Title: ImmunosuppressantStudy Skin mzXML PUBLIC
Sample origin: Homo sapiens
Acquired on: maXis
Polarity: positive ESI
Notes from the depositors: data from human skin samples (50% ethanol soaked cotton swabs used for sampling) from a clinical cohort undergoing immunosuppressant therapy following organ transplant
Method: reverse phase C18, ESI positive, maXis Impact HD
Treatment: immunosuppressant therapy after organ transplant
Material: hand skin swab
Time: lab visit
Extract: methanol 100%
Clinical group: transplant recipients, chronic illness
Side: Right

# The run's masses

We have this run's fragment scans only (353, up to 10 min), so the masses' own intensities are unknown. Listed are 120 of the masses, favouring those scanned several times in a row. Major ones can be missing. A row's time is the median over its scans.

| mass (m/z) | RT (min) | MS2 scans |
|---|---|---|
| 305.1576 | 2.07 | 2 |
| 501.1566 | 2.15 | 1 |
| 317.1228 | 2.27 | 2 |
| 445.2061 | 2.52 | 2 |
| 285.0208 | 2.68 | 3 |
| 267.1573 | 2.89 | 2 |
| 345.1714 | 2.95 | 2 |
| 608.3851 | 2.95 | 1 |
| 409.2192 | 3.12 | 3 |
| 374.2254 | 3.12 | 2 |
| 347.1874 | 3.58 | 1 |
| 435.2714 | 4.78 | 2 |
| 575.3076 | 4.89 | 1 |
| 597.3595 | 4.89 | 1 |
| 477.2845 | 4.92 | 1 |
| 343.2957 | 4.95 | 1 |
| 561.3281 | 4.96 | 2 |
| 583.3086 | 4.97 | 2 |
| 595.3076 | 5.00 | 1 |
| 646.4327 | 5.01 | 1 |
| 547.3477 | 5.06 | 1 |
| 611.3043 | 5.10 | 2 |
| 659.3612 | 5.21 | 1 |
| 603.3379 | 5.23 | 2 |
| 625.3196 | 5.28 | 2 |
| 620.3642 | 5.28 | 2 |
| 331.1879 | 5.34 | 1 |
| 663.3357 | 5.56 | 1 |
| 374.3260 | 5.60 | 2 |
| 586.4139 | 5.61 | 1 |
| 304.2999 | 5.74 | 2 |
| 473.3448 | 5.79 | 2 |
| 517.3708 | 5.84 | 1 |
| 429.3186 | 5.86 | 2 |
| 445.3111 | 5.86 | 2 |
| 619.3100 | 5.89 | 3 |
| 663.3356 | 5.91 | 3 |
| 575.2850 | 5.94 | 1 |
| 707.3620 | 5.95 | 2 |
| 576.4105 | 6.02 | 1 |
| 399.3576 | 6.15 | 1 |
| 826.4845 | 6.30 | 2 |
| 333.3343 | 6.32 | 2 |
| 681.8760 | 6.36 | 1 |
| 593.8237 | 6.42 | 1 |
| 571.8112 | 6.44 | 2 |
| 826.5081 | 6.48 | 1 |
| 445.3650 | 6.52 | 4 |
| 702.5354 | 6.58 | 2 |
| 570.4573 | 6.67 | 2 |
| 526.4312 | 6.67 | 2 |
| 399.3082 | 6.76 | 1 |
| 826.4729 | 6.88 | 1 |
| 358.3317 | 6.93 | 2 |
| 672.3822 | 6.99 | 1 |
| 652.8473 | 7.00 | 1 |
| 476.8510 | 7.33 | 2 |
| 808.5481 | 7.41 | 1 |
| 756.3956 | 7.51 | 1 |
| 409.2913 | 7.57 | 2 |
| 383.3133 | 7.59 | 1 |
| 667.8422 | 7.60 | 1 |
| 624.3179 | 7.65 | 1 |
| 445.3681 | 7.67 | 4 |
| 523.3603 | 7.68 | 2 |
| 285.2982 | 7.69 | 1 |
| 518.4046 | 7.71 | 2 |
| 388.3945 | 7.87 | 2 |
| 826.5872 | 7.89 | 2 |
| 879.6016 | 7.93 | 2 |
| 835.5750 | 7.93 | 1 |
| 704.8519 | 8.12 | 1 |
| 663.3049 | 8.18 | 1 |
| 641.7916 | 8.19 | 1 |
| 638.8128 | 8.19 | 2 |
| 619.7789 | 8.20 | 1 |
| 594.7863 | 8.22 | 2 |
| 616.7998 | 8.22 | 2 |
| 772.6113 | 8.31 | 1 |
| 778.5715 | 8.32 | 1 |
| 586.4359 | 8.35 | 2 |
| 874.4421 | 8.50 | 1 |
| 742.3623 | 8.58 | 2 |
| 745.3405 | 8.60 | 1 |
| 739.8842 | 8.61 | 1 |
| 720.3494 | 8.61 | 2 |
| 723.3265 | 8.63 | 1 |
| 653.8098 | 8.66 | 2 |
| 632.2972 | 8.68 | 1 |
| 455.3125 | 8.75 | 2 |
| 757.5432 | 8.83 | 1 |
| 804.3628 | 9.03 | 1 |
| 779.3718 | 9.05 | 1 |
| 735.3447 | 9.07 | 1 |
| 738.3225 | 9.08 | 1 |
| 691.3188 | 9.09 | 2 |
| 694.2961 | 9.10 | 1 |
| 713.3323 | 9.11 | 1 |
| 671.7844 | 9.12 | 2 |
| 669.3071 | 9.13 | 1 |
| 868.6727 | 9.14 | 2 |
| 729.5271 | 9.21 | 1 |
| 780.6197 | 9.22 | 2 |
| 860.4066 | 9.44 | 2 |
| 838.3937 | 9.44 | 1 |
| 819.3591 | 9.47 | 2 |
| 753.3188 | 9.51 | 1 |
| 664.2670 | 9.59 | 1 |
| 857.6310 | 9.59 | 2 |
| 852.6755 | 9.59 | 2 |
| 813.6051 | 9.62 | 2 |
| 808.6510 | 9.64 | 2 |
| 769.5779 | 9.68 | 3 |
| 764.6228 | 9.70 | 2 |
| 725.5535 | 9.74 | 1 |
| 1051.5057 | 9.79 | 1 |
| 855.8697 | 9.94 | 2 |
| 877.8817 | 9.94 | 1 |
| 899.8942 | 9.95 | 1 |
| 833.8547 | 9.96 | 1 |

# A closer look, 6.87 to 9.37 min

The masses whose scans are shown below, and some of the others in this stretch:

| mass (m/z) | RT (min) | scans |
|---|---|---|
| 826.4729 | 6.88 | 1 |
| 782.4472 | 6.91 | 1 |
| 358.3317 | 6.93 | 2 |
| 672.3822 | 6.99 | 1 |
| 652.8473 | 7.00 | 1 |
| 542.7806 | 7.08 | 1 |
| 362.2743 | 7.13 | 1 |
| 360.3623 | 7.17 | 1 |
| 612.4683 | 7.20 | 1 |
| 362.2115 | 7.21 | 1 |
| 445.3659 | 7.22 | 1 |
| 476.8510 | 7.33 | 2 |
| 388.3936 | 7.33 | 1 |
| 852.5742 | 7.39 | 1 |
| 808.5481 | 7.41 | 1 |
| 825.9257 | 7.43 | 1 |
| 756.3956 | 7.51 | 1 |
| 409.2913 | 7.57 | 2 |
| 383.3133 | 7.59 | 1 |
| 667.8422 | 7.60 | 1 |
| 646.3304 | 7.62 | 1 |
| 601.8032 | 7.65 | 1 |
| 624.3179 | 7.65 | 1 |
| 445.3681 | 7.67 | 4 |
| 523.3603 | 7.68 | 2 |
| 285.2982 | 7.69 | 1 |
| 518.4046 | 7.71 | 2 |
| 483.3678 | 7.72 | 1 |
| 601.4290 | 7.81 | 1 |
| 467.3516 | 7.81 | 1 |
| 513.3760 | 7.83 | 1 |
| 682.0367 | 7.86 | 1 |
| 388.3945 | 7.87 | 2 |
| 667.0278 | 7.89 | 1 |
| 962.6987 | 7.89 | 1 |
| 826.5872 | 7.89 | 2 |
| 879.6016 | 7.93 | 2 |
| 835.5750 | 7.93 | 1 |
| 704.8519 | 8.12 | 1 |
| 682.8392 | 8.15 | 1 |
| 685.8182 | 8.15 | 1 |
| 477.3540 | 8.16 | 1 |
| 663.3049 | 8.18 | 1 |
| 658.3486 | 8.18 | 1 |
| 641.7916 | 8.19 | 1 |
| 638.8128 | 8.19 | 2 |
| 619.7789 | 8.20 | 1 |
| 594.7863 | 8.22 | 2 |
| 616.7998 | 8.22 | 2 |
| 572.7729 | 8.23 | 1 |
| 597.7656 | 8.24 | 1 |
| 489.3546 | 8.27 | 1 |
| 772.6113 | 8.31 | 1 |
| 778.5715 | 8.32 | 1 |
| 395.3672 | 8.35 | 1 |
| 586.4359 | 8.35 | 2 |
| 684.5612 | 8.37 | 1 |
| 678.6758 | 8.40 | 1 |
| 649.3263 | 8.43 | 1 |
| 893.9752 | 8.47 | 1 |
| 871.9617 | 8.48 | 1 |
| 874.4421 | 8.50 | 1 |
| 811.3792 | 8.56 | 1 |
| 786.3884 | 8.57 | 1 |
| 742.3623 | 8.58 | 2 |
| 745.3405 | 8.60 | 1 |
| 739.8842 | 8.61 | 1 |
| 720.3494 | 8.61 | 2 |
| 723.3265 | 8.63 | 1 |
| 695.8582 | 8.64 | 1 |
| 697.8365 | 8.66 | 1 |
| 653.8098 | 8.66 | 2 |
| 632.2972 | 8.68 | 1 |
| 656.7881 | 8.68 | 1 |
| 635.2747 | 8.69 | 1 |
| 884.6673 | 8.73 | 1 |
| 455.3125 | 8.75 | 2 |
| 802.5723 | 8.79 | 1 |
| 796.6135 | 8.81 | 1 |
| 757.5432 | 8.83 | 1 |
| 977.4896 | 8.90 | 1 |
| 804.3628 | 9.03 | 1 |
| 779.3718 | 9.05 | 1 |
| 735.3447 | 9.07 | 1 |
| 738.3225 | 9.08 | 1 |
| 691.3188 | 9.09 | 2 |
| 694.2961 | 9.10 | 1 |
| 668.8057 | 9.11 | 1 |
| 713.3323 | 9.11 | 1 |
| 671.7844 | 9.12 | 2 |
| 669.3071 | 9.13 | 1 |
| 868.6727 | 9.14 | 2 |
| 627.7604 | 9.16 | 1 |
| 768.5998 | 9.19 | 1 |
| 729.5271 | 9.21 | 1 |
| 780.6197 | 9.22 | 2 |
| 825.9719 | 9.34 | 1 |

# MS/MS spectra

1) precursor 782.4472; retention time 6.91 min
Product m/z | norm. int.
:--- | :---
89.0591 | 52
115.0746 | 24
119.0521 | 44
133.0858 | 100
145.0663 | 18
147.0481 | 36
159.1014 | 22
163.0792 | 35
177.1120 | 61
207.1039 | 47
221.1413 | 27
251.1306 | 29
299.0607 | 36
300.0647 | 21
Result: Small ions: 89.0591 C4H9O2+. Often a marker: 89.0591 (polyethylene glycol unit); isomers are possible.

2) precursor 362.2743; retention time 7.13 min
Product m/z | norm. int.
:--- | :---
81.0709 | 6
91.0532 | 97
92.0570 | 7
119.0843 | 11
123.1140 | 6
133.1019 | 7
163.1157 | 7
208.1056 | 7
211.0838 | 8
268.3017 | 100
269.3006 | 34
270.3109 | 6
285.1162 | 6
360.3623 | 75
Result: Small ions: 81.0709 C6H9+.

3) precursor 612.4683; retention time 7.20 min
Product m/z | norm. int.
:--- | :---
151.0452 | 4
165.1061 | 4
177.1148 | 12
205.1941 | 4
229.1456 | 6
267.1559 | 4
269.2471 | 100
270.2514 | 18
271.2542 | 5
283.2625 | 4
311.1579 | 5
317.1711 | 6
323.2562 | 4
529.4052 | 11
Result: Likely formula C31H62O10 ([M+NH4]+, ion C31H66NO10+). A better scan would help confirm this. Estimated probability 0.90.
Chance of each structure for C31H62O10 [M+NH4]+: CCCCCCCCCCCCCCC(=O)OCCOCCOCCOCCOCCOCCOCCOCCO (in silico) 0.13; none of these 0.87
Fragment ions: m/z 323.2562 C20H35O3+; m/z 283.2625 C18H35O2+; m/z 269.2471 C17H33O2+; m/z 205.1941 C15H25+

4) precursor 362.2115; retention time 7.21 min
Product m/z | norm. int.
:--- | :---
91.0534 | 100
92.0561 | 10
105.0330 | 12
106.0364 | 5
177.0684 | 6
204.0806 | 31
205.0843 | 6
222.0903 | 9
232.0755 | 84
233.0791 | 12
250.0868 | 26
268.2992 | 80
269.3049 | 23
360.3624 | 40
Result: Best ion formula, uncertain: C24H28NO2+. Another ion of the same compound would help confirm this. Estimated probability 0.85.
Fragment ions: m/z 250.0868 C16H12NO2+; m/z 232.0755 C16H10NO+; m/z 222.0903 C15H12NO+; m/z 204.0806 C15H10N+; m/z 105.0330 C7H5O+; m/z 91.0534 C7H7+

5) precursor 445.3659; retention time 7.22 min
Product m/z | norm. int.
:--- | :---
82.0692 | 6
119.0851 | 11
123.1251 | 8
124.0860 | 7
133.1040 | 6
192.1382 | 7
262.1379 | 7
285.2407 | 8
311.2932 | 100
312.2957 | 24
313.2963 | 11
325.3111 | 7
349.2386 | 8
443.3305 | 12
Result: Best ion formula, uncertain: C29H49O3+. A better scan would help confirm this. Estimated probability 0.73.
Fragment ions: m/z 325.3111 C21H41O2+; m/z 311.2932 C20H39O2+; m/z 285.2407 C17H33O3+; m/z 119.0851 C9H11+

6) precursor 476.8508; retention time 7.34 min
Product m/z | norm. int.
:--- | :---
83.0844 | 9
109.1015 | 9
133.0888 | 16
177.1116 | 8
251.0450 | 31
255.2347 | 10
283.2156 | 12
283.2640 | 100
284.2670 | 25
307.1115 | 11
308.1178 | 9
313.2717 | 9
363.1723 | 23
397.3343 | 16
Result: Small ions: 109.1015 C8H13+.

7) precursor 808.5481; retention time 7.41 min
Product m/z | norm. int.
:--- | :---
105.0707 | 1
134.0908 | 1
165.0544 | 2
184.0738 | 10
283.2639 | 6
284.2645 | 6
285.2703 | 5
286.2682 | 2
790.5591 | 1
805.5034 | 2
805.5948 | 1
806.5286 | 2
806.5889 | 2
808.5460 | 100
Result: Best ion formula, uncertain: C45H79NO9P+.
Fragment ions: m/z 808.5460 C45H79NO9P+ (precursor); m/z 283.2639 C18H35O2+; m/z 184.0738 C5H15NO4P+; m/z 165.0544 C9H9O3+; m/z 105.0707 C8H9+

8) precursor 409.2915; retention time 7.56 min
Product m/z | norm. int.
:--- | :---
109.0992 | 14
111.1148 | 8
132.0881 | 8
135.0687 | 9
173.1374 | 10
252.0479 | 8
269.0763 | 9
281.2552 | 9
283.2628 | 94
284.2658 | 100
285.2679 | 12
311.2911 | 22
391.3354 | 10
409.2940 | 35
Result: Unknown.

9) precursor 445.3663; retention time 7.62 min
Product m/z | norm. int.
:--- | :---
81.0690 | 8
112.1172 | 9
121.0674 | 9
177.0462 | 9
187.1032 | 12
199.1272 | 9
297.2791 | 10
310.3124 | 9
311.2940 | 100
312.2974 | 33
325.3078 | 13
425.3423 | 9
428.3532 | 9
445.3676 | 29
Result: Best ion formula, uncertain: C29H49O3+. Estimated probability 0.78. Likely class: Steroids and steroid derivatives.
Fragment ions: m/z 445.3676 C29H49O3+ (precursor); m/z 311.2940 C20H39O2+; m/z 297.2791 C19H37O2+; m/z 81.0690 C6H9+

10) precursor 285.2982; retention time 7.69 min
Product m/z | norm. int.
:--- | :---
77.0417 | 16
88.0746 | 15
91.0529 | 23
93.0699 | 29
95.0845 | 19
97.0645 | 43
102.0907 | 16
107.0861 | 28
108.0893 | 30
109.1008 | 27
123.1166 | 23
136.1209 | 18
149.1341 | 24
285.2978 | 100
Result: No annotation.

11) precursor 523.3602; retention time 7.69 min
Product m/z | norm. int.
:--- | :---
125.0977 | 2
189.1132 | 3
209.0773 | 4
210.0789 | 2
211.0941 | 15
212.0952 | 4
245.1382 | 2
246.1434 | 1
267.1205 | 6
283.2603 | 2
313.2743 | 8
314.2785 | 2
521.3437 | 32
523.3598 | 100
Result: Composition C28H52NaO7+; not identified further.

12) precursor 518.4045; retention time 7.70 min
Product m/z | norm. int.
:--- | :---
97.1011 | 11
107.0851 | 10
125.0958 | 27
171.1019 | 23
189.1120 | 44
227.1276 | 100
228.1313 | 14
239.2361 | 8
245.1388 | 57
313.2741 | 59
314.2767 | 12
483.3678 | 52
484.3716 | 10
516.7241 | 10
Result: Best ion formula, uncertain: C28H56NO7+.
Fragment ions: m/z 483.3678 C28H51O6+ loss of H2O + NH3; m/z 313.2741 C19H37O3+; m/z 245.1388 C12H21O5+; m/z 239.2361 C16H31O+; m/z 227.1276 C12H19O4+; m/z 189.1120 C9H17O4+; m/z 171.1019 C9H15O3+; m/z 125.0958 C8H13O+; m/z 107.0851 C8H11+; m/z 97.1011 C7H13+

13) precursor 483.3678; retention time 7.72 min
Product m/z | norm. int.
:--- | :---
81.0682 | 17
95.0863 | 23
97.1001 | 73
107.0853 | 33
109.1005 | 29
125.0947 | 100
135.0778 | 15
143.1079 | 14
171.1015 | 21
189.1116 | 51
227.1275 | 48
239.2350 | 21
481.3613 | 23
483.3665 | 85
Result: Best ion formula, uncertain: C28H51O6+. May be an in-source fragment.

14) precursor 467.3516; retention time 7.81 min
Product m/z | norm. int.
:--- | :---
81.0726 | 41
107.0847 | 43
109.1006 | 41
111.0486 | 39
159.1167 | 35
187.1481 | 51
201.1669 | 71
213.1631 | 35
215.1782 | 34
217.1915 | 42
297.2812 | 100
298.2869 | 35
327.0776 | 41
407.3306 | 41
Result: Composition C31H47O3+; not identified further.

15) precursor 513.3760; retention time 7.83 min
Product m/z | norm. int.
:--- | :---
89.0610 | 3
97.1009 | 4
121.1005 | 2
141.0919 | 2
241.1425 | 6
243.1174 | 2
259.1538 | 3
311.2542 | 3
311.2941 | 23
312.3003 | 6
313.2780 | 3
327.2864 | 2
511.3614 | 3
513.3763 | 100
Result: Small ions: 141.0919 C8H13O2+, 121.1005 C9H13+, 97.1009 C7H13+.

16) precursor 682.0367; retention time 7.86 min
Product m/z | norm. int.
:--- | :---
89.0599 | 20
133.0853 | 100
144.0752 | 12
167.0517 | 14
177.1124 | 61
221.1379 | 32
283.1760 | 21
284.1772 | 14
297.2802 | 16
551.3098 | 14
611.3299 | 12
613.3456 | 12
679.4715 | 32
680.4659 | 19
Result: Small ions: 89.0599 C4H9O2+. Often a marker: 89.0599 (polyethylene glycol unit); isomers are possible.

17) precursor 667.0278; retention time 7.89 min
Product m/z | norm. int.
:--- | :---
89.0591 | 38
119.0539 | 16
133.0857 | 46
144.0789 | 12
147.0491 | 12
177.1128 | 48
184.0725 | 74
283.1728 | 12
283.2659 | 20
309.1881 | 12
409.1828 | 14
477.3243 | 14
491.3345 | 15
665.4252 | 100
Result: Small ions: 89.0591 C4H9O2+. Often a marker: 89.0591 (polyethylene glycol unit); isomers are possible.

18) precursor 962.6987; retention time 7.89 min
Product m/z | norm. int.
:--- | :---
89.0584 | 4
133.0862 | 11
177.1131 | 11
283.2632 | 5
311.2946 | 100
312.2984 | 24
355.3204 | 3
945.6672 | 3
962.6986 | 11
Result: Likely formula C48H96O17 ([M+NH4]+, ion C48H100NO17+). Estimated probability 0.81.
Chance of each structure for C48H96O17 [M+NH4]+: CCCCCCCCCCCCCCCCCC(=O)OCCOCCOCCOCCOCCOCCOCCOCCOCCOCCOCCOCCOCCOCCOCCO (in silico) 0.16; none of these 0.84
Fragment ions: m/z 962.6986 C48H100NO17+ (precursor); m/z 311.2946 C20H39O2+; m/z 283.2632 C18H35O2+

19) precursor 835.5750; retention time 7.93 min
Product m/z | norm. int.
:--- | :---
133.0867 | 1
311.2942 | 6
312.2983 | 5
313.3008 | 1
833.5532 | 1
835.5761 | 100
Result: Composition C42H84NaO14+; not identified further. Another ion of the same compound would help confirm this.

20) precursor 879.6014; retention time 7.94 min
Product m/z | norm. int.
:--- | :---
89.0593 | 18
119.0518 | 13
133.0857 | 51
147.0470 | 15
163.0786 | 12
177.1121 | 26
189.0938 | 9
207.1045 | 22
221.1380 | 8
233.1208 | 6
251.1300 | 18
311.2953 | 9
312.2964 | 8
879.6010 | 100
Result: Small ions: 89.0593 C4H9O2+. Often a marker: 89.0593 (polyethylene glycol unit); isomers are possible.

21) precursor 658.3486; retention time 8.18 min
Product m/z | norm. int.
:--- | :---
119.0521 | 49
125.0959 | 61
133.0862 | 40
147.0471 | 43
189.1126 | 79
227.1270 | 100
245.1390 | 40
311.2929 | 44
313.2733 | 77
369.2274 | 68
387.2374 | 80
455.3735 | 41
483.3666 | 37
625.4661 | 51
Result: Unknown.

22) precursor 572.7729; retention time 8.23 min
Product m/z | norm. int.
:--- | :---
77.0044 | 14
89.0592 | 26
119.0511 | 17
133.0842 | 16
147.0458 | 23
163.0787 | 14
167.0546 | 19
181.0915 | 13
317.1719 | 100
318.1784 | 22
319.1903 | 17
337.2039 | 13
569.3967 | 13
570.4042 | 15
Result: Small ions: 89.0592 C4H9O2+. Often a marker: 89.0592 (polyethylene glycol unit); isomers are possible.

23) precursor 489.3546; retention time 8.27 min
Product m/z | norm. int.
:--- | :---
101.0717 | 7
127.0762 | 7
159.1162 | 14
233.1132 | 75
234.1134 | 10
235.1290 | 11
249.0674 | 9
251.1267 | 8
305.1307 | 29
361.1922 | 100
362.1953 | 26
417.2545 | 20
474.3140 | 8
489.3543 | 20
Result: Best ion formula, uncertain: C28H50NaO5+. Some main peaks are unassigned, so the spectrum may be mixed.

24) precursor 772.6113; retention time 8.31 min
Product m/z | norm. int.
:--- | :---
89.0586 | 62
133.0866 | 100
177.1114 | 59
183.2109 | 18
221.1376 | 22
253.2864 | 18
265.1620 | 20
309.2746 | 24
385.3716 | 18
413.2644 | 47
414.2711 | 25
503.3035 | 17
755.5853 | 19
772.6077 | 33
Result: Best ion formula, uncertain: C40H86NO12+. Estimated probability 0.58.
Fragment ions: m/z 772.6077 C40H86NO12+ (precursor); m/z 755.5853 C40H83O12+ loss of NH3; m/z 503.3035 C22H47O12+; m/z 414.2711 C18H40NO9+; m/z 385.3716 C27H47N+•; m/z 221.1376 C10H21O5+; m/z 183.2109 C13H27+

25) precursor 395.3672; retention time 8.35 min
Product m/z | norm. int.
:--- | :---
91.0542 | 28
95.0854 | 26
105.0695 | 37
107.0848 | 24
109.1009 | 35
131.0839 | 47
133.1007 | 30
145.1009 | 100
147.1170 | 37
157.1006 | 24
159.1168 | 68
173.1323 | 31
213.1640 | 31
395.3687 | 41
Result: Best ion formula, uncertain: C29H47+. Estimated probability 0.88. Likely class: Steroids and steroid derivatives.
Chance of each structure: Ikshusterol, CCC(CCC(C)C1CCC2C3C(O)C=C4CC(O)CCC4(C)C3CCC12C)C(C)C as [M+H-2H2O]+ 0.19; Stigmast-4-ene-3,6-diol, CCC(CCC(C)C1CCC2C3CC(O)C4=CC(O)CCC4(C)C3CCC12C)C(C)C as [M+H-2H2O]+ 0.04; CCC(CCC(C)C1CCC2C3C=CC4=CC=CCC4(C)C3CCC12C)C(C)C as [M+H]+ 0.04; none of these 0.73
Fragment ions: m/z 395.3687 C29H47+ (precursor); m/z 213.1640 C16H21+; m/z 173.1323 C13H17+; m/z 159.1168 C12H15+; m/z 157.1006 C12H13+; m/z 147.1170 C11H15+; m/z 145.1009 C11H13+; m/z 109.1009 C8H13+; m/z 107.0848 C8H11+; m/z 105.0695 C8H9+; m/z 95.0854 C7H11+; m/z 91.0542 C7H7+

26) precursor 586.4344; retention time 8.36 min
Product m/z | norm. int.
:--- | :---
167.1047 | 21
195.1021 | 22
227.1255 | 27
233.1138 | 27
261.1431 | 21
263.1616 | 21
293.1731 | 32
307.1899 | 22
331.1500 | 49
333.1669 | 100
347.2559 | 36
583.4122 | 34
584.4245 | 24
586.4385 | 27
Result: No annotation.

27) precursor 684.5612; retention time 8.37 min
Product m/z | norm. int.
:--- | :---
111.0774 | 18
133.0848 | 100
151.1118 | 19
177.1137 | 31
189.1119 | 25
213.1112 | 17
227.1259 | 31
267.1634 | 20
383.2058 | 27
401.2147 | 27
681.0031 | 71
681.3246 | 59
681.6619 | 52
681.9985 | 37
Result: Best ion formula, uncertain: C36H78NO10+.

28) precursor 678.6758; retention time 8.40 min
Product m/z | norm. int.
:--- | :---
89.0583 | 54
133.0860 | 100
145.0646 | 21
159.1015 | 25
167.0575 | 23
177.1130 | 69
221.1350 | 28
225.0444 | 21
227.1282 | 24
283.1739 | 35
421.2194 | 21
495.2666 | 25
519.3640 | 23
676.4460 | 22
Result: Best ion formula, uncertain: C44H88NO3+. Some main peaks are unassigned, so the spectrum may be mixed.

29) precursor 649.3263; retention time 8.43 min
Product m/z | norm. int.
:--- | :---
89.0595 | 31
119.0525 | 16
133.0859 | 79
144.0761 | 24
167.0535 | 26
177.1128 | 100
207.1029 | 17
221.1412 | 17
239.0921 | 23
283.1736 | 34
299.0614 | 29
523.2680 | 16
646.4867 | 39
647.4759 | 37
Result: Small ions: 144.0761 C5H10N3O2+, 89.0595 C4H9O2+. Often a marker: 89.0595 (polyethylene glycol unit); isomers are possible.

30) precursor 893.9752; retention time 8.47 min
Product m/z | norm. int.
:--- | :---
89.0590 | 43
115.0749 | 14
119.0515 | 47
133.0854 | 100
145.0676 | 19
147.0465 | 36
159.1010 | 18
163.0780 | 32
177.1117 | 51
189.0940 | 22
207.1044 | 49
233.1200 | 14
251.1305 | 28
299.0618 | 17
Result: Small ions: 89.0590 C4H9O2+. Often a marker: 89.0590 (polyethylene glycol unit); isomers are possible.

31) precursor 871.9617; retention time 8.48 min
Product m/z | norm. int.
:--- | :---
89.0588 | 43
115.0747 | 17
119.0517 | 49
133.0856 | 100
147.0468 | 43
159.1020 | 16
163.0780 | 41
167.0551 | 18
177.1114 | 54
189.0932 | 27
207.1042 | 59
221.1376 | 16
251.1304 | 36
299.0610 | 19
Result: Small ions: 159.1020 C8H15O3+, 89.0588 C4H9O2+. Often a marker: 89.0588 (polyethylene glycol unit); isomers are possible.

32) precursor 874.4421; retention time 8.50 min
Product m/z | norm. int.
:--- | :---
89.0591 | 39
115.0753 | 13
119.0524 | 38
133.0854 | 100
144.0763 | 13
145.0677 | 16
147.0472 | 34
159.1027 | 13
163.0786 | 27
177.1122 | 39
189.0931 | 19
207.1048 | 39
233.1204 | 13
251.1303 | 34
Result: Small ions: 144.0763 C5H10N3O2+, 89.0591 C4H9O2+. Often a marker: 89.0591 (polyethylene glycol unit); isomers are possible.

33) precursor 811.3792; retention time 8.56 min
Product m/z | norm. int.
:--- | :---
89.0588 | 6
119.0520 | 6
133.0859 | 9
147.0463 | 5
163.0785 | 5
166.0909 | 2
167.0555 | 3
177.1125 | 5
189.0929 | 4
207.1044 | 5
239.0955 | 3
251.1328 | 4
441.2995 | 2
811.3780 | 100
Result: Small ions: 89.0588 C4H9O2+. Often a marker: 89.0588 (polyethylene glycol unit); isomers are possible.

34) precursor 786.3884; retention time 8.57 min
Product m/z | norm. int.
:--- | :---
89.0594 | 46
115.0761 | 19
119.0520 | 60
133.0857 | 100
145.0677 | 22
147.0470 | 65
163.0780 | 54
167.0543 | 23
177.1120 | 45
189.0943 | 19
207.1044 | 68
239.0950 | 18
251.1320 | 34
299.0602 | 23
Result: Small ions: 115.0761 C6H11O2+, 89.0594 C4H9O2+. Often a marker: 89.0594 (polyethylene glycol unit); isomers are possible.

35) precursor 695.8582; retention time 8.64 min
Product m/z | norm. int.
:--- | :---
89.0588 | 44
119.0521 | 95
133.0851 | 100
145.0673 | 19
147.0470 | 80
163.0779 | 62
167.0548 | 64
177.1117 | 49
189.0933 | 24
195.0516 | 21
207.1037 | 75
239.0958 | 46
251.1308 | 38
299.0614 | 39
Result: Small ions: 89.0588 C4H9O2+. Often a marker: 89.0588 (polyethylene glycol unit); isomers are possible.

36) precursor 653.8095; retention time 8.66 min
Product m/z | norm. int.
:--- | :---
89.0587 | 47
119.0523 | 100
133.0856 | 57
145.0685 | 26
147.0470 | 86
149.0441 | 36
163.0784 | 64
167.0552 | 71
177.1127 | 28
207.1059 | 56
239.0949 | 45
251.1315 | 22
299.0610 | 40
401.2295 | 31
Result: Small ions: 89.0587 C4H9O2+. Often a marker: 89.0587 (polyethylene glycol unit); isomers are possible.

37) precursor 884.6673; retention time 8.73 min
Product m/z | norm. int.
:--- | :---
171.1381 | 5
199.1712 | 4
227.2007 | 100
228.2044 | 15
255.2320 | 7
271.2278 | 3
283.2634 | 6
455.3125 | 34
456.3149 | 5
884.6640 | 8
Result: Likely formula C46H90O14 ([M+NH4]+, ion C46H94NO14+). Estimated probability 0.91.
Fragment ions: m/z 884.6640 C46H94NO14+ (precursor); m/z 283.2634 C18H35O2+; m/z 255.2320 C16H31O2+; m/z 227.2007 C14H27O2+; m/z 171.1381 C10H19O2+

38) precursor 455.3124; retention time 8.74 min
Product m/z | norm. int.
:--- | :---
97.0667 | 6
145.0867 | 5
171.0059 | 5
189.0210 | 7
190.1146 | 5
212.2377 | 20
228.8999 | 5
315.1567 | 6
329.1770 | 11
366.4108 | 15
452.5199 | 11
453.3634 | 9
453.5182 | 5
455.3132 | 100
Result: Best ion formula, uncertain: C27H44NaO4+.

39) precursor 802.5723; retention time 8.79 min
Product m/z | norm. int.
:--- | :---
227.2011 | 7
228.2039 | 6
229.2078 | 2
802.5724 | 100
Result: Best ion formula, uncertain: C42H82NaO12+. The selected precursor is its M+1 isotope peak.

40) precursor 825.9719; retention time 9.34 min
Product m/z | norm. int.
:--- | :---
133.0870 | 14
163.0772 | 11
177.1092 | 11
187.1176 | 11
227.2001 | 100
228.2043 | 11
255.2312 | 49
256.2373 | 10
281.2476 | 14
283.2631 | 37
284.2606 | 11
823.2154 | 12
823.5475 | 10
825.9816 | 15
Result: Not annotated.

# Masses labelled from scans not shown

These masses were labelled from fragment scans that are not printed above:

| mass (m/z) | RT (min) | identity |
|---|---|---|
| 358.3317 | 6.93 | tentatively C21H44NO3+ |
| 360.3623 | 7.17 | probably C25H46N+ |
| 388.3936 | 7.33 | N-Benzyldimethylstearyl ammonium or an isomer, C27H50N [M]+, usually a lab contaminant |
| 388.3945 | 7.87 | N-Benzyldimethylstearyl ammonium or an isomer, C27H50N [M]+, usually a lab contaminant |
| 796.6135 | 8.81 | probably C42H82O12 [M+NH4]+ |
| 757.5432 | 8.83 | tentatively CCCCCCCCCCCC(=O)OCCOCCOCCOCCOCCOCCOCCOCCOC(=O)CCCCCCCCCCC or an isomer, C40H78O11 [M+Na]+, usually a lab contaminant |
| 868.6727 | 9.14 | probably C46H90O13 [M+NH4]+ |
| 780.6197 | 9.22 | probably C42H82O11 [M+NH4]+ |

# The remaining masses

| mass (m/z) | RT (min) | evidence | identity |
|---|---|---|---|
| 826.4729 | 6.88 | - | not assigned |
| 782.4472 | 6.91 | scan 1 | not assigned |
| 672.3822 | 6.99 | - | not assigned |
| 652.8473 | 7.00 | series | likely an ethoxylated polymer, in a series 44.026 Da apart in neutral mass |
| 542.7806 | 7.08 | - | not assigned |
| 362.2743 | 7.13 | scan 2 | not assigned |
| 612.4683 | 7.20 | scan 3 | probably C31H62O10 [M+NH4]+ |
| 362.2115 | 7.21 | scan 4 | tentatively C24H28NO2+ |
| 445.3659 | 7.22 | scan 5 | tentatively C29H49O3+ |
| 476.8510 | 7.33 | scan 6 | not assigned |
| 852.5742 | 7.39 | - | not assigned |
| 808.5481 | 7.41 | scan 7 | tentatively C45H79NO9P+ |
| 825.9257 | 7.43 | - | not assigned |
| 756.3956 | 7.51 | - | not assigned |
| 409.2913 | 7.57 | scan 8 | not assigned |
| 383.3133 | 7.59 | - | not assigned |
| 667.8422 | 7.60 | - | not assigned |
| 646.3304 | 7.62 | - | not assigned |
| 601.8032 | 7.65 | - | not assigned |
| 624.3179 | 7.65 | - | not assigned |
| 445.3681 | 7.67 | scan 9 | tentatively C29H49O3+ |
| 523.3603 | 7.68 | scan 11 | probably C28H52NaO7+ |
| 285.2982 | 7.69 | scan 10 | not assigned |
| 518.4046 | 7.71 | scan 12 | tentatively C28H56NO7+ |
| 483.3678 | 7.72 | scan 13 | tentatively C28H51O6+ |
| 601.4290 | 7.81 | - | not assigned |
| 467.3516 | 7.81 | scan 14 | probably C31H47O3+ |
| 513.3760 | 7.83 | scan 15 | not assigned |
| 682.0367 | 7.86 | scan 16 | not assigned |
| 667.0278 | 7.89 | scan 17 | not assigned |
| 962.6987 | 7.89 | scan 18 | probably C48H96O17 [M+NH4]+ |
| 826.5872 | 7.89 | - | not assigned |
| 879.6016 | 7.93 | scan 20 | not assigned |
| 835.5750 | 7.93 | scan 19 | probably C42H84NaO14+ |
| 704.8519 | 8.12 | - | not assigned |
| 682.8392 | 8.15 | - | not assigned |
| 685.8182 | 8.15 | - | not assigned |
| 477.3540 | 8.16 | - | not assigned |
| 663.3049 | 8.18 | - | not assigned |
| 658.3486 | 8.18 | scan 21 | not assigned |
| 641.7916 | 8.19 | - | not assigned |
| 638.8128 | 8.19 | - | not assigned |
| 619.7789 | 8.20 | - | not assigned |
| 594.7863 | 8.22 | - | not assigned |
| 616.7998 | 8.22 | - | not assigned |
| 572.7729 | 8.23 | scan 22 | not assigned |
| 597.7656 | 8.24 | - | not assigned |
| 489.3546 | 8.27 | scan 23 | tentatively C28H50NaO5+ (the spectrum may be mixed) |
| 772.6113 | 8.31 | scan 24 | tentatively C40H86NO12+ |
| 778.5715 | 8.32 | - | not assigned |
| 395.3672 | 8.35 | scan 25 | tentatively C29H47+ |
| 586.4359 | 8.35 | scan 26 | not assigned |
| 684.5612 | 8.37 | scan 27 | tentatively C36H78NO10+ |
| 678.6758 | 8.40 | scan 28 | tentatively C44H88NO3+ (the spectrum may be mixed) |
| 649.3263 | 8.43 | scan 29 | not assigned |
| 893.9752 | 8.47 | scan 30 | not assigned |
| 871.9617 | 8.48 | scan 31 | not assigned |
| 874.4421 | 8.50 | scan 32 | not assigned |
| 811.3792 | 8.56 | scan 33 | not assigned |
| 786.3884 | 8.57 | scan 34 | not assigned |
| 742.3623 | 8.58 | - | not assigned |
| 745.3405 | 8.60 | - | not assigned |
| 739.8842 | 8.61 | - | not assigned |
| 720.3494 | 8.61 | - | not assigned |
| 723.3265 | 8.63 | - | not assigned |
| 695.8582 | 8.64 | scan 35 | not assigned |
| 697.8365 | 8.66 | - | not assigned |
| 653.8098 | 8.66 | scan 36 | not assigned |
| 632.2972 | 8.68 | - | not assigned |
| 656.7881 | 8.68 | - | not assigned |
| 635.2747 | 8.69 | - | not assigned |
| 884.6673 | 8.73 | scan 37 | probably C46H90O14 [M+NH4]+ |
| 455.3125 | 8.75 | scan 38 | tentatively C27H44NaO4+ |
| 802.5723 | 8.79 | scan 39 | perhaps an isotope peak of C42H82NaO12+ |
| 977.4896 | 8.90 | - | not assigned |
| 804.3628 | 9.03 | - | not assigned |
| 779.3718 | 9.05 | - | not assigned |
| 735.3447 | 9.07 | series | likely an ethoxylated polymer, in a series 44.026 Da apart in neutral mass |
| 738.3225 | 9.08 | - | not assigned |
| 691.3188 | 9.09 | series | likely an ethoxylated polymer, in a series 44.026 Da apart in neutral mass |
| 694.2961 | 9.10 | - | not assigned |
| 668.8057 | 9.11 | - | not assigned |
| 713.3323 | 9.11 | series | likely an ethoxylated polymer, in a series 44.026 Da apart in neutral mass |
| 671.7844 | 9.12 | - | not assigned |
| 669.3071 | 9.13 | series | likely an ethoxylated polymer, in a series 44.026 Da apart in neutral mass |
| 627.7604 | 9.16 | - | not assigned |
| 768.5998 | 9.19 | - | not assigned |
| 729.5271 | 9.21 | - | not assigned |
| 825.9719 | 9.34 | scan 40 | not assigned |